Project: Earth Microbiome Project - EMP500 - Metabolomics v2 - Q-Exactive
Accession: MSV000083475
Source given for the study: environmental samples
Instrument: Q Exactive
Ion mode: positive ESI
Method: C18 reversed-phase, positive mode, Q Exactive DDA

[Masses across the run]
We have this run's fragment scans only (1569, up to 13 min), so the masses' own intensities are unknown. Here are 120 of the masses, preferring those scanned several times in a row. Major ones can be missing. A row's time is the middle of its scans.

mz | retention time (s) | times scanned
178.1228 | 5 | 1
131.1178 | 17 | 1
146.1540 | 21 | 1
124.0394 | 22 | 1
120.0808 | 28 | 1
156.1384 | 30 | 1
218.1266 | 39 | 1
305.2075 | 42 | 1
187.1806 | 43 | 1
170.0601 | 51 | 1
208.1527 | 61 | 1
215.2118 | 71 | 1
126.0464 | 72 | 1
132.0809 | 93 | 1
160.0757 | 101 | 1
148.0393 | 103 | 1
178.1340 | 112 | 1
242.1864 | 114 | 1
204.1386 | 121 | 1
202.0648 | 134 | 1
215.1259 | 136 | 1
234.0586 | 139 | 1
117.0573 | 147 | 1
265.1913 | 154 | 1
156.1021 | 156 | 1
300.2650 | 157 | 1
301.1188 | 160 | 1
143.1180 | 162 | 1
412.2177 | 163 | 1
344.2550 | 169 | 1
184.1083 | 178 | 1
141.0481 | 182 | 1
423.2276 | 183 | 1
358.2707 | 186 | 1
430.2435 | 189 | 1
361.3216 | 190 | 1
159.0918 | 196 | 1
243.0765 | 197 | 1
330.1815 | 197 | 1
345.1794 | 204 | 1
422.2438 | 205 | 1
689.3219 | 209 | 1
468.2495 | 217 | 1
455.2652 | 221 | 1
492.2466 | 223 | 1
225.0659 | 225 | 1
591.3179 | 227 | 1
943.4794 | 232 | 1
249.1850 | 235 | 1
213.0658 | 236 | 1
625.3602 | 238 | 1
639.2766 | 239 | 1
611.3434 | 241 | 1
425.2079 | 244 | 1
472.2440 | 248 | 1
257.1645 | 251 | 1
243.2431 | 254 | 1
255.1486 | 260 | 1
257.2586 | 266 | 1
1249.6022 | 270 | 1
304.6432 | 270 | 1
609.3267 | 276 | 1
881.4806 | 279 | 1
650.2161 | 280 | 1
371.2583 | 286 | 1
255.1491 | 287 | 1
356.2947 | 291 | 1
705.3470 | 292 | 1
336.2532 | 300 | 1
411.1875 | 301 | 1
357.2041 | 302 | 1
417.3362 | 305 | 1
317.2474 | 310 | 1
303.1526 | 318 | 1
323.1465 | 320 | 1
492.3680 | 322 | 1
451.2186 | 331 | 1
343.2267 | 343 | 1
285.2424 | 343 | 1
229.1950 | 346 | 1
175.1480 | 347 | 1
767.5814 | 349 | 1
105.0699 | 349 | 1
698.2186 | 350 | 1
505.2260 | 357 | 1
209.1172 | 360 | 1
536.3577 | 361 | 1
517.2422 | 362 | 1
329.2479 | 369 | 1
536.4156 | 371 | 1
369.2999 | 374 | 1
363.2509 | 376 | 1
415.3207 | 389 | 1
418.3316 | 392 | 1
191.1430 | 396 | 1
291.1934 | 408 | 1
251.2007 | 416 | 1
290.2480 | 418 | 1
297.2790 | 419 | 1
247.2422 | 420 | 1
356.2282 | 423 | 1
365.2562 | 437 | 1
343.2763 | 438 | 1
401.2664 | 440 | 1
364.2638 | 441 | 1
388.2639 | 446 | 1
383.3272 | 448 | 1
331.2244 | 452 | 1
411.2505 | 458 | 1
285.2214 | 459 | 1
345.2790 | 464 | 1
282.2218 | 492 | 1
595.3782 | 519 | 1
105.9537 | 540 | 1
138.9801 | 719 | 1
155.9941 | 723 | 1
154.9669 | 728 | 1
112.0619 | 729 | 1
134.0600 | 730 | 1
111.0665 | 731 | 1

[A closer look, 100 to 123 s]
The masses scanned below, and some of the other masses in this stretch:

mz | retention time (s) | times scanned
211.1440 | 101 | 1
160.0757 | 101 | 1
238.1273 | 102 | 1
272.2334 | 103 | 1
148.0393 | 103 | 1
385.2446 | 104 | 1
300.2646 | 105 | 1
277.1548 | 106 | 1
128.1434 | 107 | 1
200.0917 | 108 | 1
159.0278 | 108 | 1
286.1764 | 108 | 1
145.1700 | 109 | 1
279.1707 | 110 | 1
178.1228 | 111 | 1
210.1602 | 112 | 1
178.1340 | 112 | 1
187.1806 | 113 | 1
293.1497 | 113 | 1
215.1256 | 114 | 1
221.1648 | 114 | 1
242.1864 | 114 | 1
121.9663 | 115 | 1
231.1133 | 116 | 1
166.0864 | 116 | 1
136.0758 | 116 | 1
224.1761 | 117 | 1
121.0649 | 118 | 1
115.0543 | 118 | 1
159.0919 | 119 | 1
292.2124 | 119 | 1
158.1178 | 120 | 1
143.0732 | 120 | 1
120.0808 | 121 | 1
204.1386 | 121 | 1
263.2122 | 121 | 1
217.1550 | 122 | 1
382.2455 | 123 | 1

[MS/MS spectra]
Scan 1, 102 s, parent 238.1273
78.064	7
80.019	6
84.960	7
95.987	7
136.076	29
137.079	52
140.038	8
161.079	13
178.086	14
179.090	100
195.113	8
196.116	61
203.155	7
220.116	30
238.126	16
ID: Best ion formula, uncertain: C12H17N2O3+. What was isolated is the M+1 isotope of that ion.

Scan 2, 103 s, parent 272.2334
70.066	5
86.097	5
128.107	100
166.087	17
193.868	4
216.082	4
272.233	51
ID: Small ions: 128.107 C7H14NO+, 86.097 C5H12N+, 70.066 C4H8N+. Candidate ion formulas, none certain: C14H30N3O2+ 0.42.

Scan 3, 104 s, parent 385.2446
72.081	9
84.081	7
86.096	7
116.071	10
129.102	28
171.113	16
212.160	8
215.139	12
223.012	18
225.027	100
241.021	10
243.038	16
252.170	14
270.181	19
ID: Ion formula C18H33N4O5+; adduct and structure open. A better scan would help confirm this. Some main peaks are unassigned, so the spectrum may be mixed.

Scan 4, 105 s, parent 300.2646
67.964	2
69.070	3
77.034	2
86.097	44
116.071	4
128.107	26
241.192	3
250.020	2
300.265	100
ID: Ion formula C16H34N3O2+; adduct and structure open. Likely class: Carboxylic acids and derivatives.
Peak assignments:
300.265: C16H34N3O2+ precursor
241.192: C13H25N2O2+
128.107: C7H14NO+
116.071: C5H10NO2+
86.097: C5H12N+
69.070: C5H9+

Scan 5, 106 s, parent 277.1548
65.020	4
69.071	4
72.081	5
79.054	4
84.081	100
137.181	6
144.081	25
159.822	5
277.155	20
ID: Ion formula C15H21N2O3+; adduct and structure open. Likely class: Carboxylic acids and derivatives.
Peak assignments:
277.155: C15H21N2O3+ precursor
144.081: C10H10N+
84.081: C5H10N+
79.054: C6H7+
72.081: C4H10N+
Possible structures for C15H20N2O3 [M+H]+ (probability):
CC(C)C(NCCc1c[nH]c2ccc(O)cc12)C(=O)O (0.25)
something else (0.75)

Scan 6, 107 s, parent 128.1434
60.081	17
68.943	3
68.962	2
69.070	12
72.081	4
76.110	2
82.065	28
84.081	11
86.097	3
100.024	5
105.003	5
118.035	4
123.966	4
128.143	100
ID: Ion formula C8H18N+; adduct and structure open. Likely class: Organonitrogen compounds.
Peak assignments:
128.143: C8H18N+ precursor
86.097: C5H12N+
84.081: C5H10N+
72.081: C4H10N+
69.070: C5H9+
60.081: C3H10N+

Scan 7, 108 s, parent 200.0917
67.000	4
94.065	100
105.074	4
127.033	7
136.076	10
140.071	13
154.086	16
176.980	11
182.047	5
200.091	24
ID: C9H14NO4+; most likely C9H13NO4 as [M+H]+. No structure assigned.
Peak assignments:
200.091: C9H14NO4+ precursor
154.086: C8H12NO2+
140.071: C7H10NO2+
136.076: C8H10NO+
94.065: C6H8N+

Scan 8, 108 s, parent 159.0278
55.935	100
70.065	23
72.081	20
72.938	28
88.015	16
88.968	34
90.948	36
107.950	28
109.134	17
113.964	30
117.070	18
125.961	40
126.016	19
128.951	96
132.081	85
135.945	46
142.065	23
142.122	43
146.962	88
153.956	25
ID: Likely inorganic or metal-containing ion.

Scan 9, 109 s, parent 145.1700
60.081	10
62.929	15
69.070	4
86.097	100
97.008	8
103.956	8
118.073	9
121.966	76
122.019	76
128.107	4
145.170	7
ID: Ion formula C8H21N2+; adduct and structure open.

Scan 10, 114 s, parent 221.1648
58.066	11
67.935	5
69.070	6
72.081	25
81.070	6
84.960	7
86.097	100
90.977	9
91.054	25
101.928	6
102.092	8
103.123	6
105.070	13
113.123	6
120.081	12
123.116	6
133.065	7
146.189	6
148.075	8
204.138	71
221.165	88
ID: C13H21N2O+; most likely C13H20N2O as [M+H]+. No structure assigned. Likely class: Benzene and substituted derivatives.
Peak assignments:
221.165: C13H21N2O+ precursor
204.138: C13H18NO+
148.075: C9H10NO+
133.065: C9H9O+
123.116: C9H15+
120.081: C8H10N+
105.070: C8H9+
103.123: C5H15N2+
102.092: C5H12NO+
91.054: C7H7+
86.097: C5H12N+
81.070: C6H9+
72.081: C4H10N+
69.070: C5H9+
58.066: C3H8N+
Possible structures for C13H20N2O [M+H]+ (probability):
N-(5-aminopentyl)-2-phenylacetamide, NCCCCCNC(=O)Cc1ccccc1 (in silico) (0.23)
something else (0.77)

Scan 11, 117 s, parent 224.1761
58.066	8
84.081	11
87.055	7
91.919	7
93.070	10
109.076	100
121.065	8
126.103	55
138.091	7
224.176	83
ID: C12H22N3O+; most likely C12H21N3O as [M+H]+. No structure assigned.
Peak assignments:
224.176: C12H22N3O+ precursor
138.091: C8H12NO+
126.103: C6H12N3+
121.065: C8H9O+
109.076: C6H9N2+
93.070: C7H9+
87.055: C3H7N2O+
84.081: C5H10N+
58.066: C3H8N+

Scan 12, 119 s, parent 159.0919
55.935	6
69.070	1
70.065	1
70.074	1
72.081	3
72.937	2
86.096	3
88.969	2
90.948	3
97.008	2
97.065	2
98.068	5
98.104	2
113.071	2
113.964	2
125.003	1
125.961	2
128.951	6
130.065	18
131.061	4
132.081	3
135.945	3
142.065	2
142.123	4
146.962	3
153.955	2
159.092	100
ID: Ion formula C10H11N2+; adduct and structure open. A better scan would help confirm this.

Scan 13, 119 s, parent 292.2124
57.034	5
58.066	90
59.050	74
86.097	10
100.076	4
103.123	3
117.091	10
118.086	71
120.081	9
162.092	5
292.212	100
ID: Best ion formula, uncertain: C14H30NO5+.
Peak assignments:
292.212: C14H30NO5+ precursor
120.081: C8H10N+
118.086: C5H12NO2+
117.091: C6H13O2+
100.076: C5H10NO+
86.097: C5H12N+
59.050: C3H7O+
58.066: C3H8N+
57.034: C3H5O+

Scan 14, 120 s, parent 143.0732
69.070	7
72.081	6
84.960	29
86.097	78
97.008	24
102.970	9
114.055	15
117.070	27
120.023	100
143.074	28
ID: Unassigned.

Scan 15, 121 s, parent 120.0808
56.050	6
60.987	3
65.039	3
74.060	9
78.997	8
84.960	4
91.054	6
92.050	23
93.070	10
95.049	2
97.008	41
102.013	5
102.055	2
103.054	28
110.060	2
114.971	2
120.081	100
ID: Ion formula C8H10N+; adduct and structure open.
Peak assignments:
120.081: C8H10N+ precursor
103.054: C8H7+
93.070: C7H9+
92.050: C6H6N+
91.054: C7H7+
65.039: C5H5+
56.050: C3H6N+

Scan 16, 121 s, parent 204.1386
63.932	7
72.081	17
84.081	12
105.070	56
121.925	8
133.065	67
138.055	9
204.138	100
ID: C13H18NO+; most likely C13H17NO as [M+H]+. No structure assigned.
Peak assignments:
204.138: C13H18NO+ precursor
133.065: C9H9O+
105.070: C8H9+
84.081: C5H10N+
72.081: C4H10N+
Possible structures for C13H17NO [M+H]+ (probability):
alpha-pyrrolidinopropiophenone, CC(C(=O)c1ccccc1)N1CCCC1 (0.11)
something else (0.89)

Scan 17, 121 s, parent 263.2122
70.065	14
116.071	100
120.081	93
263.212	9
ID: Small ions: 120.081 C8H10N+, 70.065 C4H8N+. Possible markers: 120.081 (phenylalanine immonium).

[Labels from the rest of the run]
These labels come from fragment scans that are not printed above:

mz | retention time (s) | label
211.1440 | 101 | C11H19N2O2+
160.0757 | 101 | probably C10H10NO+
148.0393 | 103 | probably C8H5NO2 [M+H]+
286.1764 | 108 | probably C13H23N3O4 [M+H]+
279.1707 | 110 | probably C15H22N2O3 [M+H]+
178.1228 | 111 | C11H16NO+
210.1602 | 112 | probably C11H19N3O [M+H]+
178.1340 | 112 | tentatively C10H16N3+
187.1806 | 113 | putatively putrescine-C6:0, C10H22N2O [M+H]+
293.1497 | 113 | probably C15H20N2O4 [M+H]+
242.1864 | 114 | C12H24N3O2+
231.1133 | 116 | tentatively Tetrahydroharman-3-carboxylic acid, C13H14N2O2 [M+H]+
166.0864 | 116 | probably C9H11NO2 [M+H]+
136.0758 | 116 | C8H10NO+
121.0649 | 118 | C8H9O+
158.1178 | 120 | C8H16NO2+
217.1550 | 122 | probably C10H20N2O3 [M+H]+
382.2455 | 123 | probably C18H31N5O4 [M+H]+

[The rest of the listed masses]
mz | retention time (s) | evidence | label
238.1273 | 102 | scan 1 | perhaps an isotope peak of C12H17N2O3+
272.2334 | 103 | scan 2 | not assigned
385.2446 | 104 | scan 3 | probably C18H33N4O5+ (the spectrum may be mixed)
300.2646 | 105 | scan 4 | C16H34N3O2+
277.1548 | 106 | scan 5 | C15H21N2O3+
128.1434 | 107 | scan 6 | C8H18N+
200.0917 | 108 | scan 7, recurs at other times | probably C9H13NO4 [M+H]+ (perhaps background, or a peak's tail)
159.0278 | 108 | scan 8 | probably an inorganic or metal-containing ion
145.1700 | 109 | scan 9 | probably C8H21N2+
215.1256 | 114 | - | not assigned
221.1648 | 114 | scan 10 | probably C13H20N2O [M+H]+
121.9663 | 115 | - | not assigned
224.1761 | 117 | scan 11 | probably C12H21N3O [M+H]+
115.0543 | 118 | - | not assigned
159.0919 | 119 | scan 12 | probably C10H11N2+
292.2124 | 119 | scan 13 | tentatively C14H30NO5+
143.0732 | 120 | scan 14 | not assigned
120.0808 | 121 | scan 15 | C8H10N+
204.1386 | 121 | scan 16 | probably C13H17NO [M+H]+
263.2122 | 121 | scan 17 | not assigned